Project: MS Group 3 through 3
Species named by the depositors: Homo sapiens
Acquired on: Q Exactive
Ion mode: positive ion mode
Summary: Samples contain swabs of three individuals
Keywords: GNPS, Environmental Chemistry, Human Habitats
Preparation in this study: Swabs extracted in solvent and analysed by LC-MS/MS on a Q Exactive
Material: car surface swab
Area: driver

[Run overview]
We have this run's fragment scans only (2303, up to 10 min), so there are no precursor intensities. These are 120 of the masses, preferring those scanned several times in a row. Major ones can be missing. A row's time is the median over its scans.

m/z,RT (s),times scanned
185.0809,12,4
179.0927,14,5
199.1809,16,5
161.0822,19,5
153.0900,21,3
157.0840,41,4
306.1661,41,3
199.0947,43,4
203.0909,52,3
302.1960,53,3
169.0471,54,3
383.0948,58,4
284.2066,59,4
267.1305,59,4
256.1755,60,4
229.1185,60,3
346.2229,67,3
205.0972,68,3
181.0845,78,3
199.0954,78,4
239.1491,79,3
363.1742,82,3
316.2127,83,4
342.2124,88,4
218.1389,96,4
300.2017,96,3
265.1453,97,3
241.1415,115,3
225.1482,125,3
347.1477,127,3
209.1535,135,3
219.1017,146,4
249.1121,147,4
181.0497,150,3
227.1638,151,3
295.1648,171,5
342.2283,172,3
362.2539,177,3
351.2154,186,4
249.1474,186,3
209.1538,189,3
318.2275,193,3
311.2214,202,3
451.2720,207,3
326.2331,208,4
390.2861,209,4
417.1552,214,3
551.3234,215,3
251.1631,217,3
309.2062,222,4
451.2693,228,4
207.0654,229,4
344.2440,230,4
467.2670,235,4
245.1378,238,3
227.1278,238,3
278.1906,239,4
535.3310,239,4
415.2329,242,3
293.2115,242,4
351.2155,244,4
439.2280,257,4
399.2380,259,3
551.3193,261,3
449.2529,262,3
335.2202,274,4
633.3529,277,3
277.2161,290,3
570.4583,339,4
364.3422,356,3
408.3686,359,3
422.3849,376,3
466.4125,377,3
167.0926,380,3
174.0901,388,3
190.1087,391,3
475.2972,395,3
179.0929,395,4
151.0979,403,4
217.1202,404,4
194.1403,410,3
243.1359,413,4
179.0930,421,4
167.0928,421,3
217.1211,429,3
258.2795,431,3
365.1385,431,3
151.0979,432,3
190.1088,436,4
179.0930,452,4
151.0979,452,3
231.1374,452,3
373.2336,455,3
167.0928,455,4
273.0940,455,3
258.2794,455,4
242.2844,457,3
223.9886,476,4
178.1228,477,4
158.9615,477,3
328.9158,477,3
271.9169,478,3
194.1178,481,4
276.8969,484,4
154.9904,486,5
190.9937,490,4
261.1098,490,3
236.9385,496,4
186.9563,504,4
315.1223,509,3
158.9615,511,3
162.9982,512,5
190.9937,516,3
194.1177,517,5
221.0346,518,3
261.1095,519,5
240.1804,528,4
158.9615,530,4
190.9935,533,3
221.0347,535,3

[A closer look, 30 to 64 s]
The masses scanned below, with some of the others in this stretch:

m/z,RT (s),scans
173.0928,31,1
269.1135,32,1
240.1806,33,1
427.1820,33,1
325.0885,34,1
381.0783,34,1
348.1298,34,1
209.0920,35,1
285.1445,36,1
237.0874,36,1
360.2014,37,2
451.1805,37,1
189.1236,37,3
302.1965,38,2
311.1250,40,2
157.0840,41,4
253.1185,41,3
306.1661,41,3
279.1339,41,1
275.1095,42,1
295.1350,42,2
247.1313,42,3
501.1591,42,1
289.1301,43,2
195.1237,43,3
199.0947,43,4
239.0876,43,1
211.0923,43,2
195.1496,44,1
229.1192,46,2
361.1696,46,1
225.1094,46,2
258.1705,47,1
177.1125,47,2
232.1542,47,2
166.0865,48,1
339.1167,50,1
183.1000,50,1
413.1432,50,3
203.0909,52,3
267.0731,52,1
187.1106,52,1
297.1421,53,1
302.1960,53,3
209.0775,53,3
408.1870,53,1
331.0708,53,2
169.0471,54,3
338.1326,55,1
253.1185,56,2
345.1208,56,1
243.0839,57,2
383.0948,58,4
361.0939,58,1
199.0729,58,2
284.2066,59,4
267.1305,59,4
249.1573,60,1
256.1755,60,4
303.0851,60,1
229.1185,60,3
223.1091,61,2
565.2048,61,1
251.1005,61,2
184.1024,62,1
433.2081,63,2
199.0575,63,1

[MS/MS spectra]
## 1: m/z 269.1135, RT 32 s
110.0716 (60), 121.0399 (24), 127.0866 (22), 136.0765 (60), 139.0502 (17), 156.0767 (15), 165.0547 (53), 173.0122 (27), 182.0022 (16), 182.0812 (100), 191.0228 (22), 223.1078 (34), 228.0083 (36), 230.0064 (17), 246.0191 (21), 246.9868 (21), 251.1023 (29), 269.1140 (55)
[M+H]+ of C12H16N2O5; probably Ser-Tyr, NC(CO)C(=O)NC(Cc1ccc(O)cc1)C(=O)O or a near isomer.
Peak assignments: 121.0399: C6H5N2O+; 127.0866: C6H11N2O+; 136.0765: C8H10NO+; 139.0502: C6H7N2O2+; 165.0547: C9H9O3+; 182.0812: C9H12NO3+ loss of C3H5NO2; 223.1078: C11H15N2O3+ loss of CH2O2; 251.1023: C12H15N2O4+ loss of H2O; 269.1140: C12H17N2O5+ precursor
Ranked candidates for C12H16N2O5 [M+H]+: Ser-Tyr, NC(CO)C(=O)NC(Cc1ccc(O)cc1)C(=O)O (40%); not listed (60%)

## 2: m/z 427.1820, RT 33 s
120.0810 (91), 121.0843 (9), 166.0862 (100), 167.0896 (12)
Small ions: 120.0810 C8H10N+. Candidate ion formulas, none certain: C18H27N4O8+ 0.23.

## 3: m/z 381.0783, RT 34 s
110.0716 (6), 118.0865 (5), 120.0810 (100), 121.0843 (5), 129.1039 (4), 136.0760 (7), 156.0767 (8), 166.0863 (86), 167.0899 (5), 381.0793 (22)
Small ions: 156.0767 C6H10N3O2+, 136.0760 C8H10NO+, 120.0810 C8H10N+, 110.0716 C5H8N3+. Candidate ion formulas, none certain: C16H18ClN4O3S+ 0.10.

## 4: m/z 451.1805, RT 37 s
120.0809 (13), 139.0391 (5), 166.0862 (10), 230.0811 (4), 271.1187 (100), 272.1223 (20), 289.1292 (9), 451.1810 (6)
Losses from the precursor: C6H12O6 to 271.1187. Small ions: 120.0809 C8H10N+.

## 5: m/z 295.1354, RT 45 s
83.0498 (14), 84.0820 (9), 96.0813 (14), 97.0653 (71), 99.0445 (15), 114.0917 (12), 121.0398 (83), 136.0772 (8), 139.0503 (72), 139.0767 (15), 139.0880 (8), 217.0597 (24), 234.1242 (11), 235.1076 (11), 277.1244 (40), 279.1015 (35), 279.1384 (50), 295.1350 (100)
Losses from the precursor: H2O to 277.1244. Small ions: 99.0445 C5H7O2+, 97.0653 C6H9O+, 83.0498 C5H7O+.

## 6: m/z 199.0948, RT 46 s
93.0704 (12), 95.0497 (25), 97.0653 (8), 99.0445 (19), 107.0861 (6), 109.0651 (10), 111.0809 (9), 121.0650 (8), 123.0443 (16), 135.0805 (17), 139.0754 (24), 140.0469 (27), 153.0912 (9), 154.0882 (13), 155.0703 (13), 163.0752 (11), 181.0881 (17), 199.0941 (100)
Small ions: 123.0443 C7H7O2+, 121.0650 C8H9O+, 109.0651 C7H9O+.

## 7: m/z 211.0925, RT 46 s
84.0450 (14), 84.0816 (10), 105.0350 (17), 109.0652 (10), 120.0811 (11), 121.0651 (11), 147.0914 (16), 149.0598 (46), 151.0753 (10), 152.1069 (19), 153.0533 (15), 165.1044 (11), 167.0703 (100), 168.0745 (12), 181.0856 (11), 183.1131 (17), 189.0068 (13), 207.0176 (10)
Small ions: 84.0816 C5H10N+, 84.0450 C4H6NO+.

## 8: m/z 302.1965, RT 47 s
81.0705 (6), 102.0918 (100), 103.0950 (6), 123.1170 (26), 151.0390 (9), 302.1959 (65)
Likely CC1(C)CC(OC(=O)CCC(=O)O)CC(C)(C)N1CCO (C15H27NO5, [M+H]+).
Peak assignments: 81.0705: C6H9+; 102.0918: C5H12NO+; 123.1170: C9H15+; 151.0390: C8H7O3+; 302.1959: C15H28NO5+ precursor
Ranked candidates for C15H27NO5 [M+H]+: CC1(C)CC(OC(=O)CCC(=O)O)CC(C)(C)N1CCO (71%); not listed (29%)

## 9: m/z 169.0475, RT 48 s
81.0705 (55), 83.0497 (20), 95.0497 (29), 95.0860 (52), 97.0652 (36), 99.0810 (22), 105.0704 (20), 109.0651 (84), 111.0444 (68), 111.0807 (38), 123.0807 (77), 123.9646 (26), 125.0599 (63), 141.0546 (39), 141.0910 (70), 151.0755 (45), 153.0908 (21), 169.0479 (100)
Small ions: 97.0652 C6H9O+, 83.0497 C5H7O+.

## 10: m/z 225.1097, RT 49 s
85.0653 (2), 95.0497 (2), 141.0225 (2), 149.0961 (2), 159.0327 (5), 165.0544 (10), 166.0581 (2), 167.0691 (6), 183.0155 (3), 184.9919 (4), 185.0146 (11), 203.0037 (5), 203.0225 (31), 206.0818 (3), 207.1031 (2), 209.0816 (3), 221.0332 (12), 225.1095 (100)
Best ion formula, uncertain: C10H18NaO4+. This scan alone may not settle the call.

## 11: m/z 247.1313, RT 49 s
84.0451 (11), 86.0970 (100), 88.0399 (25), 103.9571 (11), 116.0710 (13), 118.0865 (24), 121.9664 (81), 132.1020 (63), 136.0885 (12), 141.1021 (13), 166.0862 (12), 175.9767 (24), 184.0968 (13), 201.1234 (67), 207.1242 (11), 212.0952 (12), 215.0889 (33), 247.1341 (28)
Losses from the precursor: H2O + NH3 to 212.0952. Small ions: 88.0399 C3H6NO2+, 86.0970 C5H12N+, 84.0451 C4H6NO+.

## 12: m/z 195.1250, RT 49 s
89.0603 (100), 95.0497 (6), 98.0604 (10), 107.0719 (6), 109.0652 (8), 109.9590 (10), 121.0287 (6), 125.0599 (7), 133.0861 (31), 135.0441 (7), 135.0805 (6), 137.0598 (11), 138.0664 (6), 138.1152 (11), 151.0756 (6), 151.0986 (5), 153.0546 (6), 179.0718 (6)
Small ions: 138.0664 C6H8N3O+, 98.0604 C5H8NO+, 89.0603 C4H9O2+.

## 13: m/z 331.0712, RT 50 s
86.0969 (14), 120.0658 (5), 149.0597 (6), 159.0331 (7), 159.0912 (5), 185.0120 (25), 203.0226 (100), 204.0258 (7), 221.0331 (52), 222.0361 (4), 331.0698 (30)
Small ions: 86.0969 C5H12N+. Candidate ion formulas, none certain: C11H15N4O6S+ 0.26.

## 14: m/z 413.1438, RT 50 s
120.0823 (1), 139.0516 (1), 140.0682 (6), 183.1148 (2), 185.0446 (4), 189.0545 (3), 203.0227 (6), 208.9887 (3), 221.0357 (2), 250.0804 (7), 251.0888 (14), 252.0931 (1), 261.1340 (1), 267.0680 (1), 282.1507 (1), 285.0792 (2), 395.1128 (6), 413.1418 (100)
The ion is C17H26NaO10+. This scan alone may not settle the call.

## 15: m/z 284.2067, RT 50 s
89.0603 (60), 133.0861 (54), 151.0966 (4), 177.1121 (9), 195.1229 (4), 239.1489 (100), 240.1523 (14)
Tentatively 3,6,9,12,15-Pentaoxaheptadecan-1-ol, CCOCCOCCOCCOCCOCCO (C12H26O6, [M+NH4]+).
Peak assignments: 89.0603: C4H9O2+; 133.0861: C6H13O3+; 151.0966: C6H15O4+; 195.1229: C8H19O5+ loss of C4H11NO; 239.1489: C10H23O6+ loss of C2H7N
Ranked candidates for C12H26O6 [M+NH4]+: 3,6,9,12,15-Pentaoxaheptadecan-1-ol, CCOCCOCCOCCOCCOCCO (55%); not listed (45%)

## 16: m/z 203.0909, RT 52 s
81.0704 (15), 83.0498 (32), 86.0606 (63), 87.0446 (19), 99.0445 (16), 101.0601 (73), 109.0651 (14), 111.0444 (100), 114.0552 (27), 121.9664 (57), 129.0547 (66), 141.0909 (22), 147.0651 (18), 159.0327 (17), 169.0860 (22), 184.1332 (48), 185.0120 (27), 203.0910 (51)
Small ions: 111.0444 C6H7O2+, 109.0651 C7H9O+, 101.0601 C5H9O2+, 99.0445 C5H7O2+, 87.0446 C4H7O2+, 86.0606 C4H8NO+, 83.0498 C5H7O+, 81.0704 C6H9+.

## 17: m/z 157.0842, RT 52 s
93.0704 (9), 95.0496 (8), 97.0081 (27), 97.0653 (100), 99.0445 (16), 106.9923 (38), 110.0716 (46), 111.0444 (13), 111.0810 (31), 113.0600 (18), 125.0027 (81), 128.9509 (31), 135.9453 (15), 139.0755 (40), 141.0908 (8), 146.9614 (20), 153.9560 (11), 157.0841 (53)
Best ion formula, uncertain: C6H14NaO3+. The call may need more than this one scan.

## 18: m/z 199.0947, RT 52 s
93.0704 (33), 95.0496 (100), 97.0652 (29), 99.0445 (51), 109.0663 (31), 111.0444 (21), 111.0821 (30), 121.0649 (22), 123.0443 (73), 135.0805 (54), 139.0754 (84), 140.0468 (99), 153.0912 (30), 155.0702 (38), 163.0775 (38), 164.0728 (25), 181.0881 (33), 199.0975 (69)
Small ions: 123.0443 C7H7O2+.

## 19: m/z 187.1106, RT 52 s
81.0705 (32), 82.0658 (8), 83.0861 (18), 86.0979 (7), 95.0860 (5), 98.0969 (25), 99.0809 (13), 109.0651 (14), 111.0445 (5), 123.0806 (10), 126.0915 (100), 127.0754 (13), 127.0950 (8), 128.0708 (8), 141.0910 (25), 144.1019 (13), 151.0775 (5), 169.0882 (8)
Losses from the precursor: C6H6 to 109.0651. Small ions: 109.0651 C7H9O+, 99.0809 C6H11O+, 95.0860 C7H11+, 83.0861 C6H11+, 81.0705 C6H9+.

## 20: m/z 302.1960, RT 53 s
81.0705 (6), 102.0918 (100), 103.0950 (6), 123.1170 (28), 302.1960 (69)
Tentatively CC1(C)CC(OC(=O)CCC(=O)O)CC(C)(C)N1CCO (C15H27NO5, [M+H]+).
Peak assignments: 81.0705: C6H9+; 102.0918: C5H12NO+; 123.1170: C9H15+; 302.1960: C15H28NO5+ precursor
Ranked candidates for C15H27NO5 [M+H]+: CC1(C)CC(OC(=O)CCC(=O)O)CC(C)(C)N1CCO (66%); CC1(C)CC(O)CC(C)(C)N1CCOC(=O)CCC(=O)O (5%); CCON1C(C)(C)CC(OC(=O)CCC(=O)O)CC1(C)C (4%); CC(O)N1C(C)(C)CC(OC(=O)CCC(=O)O)CC1(C)C (3%); not listed (22%)

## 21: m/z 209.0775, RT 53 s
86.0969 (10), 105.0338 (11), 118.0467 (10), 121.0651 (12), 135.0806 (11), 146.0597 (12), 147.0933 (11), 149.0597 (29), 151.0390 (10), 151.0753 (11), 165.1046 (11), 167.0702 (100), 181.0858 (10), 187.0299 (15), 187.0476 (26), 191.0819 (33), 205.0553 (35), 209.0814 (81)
No confident match or formula.

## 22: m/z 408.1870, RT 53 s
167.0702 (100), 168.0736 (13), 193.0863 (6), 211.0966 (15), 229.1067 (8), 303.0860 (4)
[M+NH4]+ of C17H26O10; a weak lead is COc1cc(CC(O)CO)cc(OC)c1OC1OC(CO)C(O)C(O)C1O or something close to it.
Peak assignments: 167.0702: C9H11O3+; 193.0863: C11H13O3+; 211.0966: C11H15O4+; 229.1067: C11H17O5+

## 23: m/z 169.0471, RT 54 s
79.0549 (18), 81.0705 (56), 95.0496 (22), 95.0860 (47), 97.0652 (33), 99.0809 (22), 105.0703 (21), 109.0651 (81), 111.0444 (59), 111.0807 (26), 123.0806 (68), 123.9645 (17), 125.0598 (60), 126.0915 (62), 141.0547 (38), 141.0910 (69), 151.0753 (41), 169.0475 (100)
Small ions: 97.0652 C6H9O+.

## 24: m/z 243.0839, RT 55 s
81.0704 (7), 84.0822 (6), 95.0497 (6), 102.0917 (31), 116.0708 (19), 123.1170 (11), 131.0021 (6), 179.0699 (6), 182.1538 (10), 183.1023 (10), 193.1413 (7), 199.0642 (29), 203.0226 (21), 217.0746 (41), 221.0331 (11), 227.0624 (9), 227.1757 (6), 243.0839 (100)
Small ions: 81.0704 C6H9+.

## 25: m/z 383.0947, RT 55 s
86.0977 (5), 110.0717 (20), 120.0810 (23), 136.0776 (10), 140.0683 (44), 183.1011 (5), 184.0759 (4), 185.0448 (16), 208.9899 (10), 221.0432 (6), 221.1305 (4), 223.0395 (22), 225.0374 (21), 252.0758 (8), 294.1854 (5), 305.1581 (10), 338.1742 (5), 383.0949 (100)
Losses from the precursor: C6H10O5 to 221.0432. Small ions: 120.0810 C8H10N+.

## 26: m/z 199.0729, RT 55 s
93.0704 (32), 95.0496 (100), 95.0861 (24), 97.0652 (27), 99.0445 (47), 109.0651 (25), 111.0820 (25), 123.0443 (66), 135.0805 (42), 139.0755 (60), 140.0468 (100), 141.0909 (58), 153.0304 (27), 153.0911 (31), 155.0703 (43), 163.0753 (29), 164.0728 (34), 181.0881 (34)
Best ion formula, uncertain: C11H12NaO2+. This ion alone may not settle the call.
Peak assignments: 93.0704: C7H9+; 95.0496: C6H7O+; 95.0861: C7H11+; 97.0652: C6H9O+; 99.0445: C5H7O2+; 109.0651: C7H9O+ loss of C4H3NaO; 123.0443: C7H7O2+ loss of C4H5Na; 135.0805: C9H11O+ loss of C2HNaO; 139.0755: C8H11O2+ loss of C3HNa; 163.0753: C10H11O2+ loss of CHNa

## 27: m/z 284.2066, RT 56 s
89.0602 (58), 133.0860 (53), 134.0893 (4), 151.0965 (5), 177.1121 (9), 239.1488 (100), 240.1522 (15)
Tentatively 3,6,9,12,15-Pentaoxaheptadecan-1-ol, CCOCCOCCOCCOCCOCCO (C12H26O6, [M+NH4]+). Likely class: Organooxygen compounds.
Peak assignments: 89.0602: C4H9O2+; 133.0860: C6H13O3+; 151.0965: C6H15O4+; 239.1488: C10H23O6+ loss of C2H7N
Ranked candidates for C12H26O6 [M+NH4]+: 3,6,9,12,15-Pentaoxaheptadecan-1-ol, CCOCCOCCOCCOCCOCCO (55%); not listed (45%)

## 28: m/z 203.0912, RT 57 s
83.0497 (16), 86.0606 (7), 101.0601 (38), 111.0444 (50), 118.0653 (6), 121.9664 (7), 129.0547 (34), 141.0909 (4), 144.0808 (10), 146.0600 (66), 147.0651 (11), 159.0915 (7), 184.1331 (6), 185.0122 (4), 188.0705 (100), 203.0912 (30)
Best ion formula, uncertain: C9H15O5+.

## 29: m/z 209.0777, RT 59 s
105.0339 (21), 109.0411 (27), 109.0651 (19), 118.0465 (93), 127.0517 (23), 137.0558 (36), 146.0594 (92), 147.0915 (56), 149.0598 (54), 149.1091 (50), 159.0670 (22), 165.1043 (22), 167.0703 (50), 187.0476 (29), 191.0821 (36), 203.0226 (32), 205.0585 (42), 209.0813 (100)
Small ions: 109.0651 C7H9O+.

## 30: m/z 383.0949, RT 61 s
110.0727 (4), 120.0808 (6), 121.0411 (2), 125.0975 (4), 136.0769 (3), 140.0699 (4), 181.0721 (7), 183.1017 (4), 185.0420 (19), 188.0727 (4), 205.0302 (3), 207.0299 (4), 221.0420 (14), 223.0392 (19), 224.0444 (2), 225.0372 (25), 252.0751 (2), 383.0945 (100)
Losses from the precursor: C6H10O5 to 221.0420. Small ions: 120.0808 C8H10N+.

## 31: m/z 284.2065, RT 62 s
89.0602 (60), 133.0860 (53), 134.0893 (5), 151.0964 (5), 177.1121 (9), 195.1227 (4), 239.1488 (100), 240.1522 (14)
Tentatively 3,6,9,12,15-Pentaoxaheptadecan-1-ol, CCOCCOCCOCCOCCOCCO (C12H26O6, [M+NH4]+).
Peak assignments: 89.0602: C4H9O2+; 133.0860: C6H13O3+; 151.0964: C6H15O4+; 195.1227: C8H19O5+ loss of C4H11NO; 239.1488: C10H23O6+ loss of C2H7N
Ranked candidates for C12H26O6 [M+NH4]+: 3,6,9,12,15-Pentaoxaheptadecan-1-ol, CCOCCOCCOCCOCCOCCO (55%); not listed (45%)

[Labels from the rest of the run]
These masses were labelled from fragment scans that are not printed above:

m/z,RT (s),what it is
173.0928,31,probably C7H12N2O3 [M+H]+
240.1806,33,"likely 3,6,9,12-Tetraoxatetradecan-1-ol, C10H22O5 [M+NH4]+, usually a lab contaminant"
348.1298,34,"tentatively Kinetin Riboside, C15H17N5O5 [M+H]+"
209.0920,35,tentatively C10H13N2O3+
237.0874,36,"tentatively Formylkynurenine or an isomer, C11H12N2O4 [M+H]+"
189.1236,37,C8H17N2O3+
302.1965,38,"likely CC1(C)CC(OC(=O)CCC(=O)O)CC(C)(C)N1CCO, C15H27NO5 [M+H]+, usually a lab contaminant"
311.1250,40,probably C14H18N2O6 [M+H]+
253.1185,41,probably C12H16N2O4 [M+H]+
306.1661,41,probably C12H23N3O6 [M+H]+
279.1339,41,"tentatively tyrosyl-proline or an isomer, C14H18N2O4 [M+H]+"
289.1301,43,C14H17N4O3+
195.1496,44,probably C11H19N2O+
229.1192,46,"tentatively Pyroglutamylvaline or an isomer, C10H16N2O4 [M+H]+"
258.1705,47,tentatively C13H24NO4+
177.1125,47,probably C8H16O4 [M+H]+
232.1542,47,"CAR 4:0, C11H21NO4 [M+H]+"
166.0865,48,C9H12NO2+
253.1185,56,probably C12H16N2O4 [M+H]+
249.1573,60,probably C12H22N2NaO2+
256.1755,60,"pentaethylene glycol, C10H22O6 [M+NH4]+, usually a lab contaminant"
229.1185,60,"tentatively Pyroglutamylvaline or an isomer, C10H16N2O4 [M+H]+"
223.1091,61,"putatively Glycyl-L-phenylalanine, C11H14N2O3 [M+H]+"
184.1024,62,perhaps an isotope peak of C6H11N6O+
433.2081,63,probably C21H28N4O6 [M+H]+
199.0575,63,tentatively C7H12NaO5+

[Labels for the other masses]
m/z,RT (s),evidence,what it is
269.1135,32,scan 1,"likely Ser-Tyr or an isomer, C12H16N2O5 [M+H]+"
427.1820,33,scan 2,no label
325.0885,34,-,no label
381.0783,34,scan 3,no label
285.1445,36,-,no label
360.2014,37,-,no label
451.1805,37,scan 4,no label
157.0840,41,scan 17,tentatively C6H14NaO3+
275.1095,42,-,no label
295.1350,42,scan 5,no label
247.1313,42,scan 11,no label
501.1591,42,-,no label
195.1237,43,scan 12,no label
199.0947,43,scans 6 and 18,no label
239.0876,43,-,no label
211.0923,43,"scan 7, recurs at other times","no label (perhaps background, or a peak's tail)"
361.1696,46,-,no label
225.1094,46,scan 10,tentatively C10H18NaO4+
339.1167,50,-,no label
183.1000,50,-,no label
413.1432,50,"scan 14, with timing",probably [M+Na]+ of the molecule that gives 408.1870 (tentatively COc1cc(CC(O)CO)cc(OC)c1OC1OC(CO)C(O)C(O)C1O or an isomer)
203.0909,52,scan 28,tentatively C9H15O5+
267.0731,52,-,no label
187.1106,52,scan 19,no label
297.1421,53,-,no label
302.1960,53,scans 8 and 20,"likely CC1(C)CC(OC(=O)CCC(=O)O)CC(C)(C)N1CCO, C15H27NO5 [M+H]+, usually a lab contaminant"
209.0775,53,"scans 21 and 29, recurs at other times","no label (perhaps background, or a peak's tail)"
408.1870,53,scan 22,"tentatively COc1cc(CC(O)CO)cc(OC)c1OC1OC(CO)C(O)C(O)C1O or an isomer, C17H26O10 [M+NH4]+"
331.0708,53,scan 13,no label
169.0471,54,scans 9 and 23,no label
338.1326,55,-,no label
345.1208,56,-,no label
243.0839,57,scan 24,no label
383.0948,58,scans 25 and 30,no label
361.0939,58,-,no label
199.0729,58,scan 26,tentatively C11H12NaO2+
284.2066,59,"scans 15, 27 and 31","tentatively 3,6,9,12,15-Pentaoxaheptadecan-1-ol, C12H26O6 [M+NH4]+, usually a lab contaminant"
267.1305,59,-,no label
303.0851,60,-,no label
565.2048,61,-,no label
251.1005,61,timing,probably [M+Na]+ of the molecule that gives 229.1185 (tentatively Pyroglutamylvaline or an isomer)

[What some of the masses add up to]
- At 53 s, 2 masses probably come from one molecule, tentatively COc1cc(CC(O)CO)cc(OC)c1OC1OC(CO)C(O)C(O)C1O or an isomer (C17H26O10): 408.1870 [M+NH4]+ and 413.1432 [M+Na]+.
- At 60 s, 2 masses probably come from one molecule, tentatively Pyroglutamylvaline or an isomer (C10H16N2O4): 229.1185 [M+H]+ and 251.1005 [M+Na]+.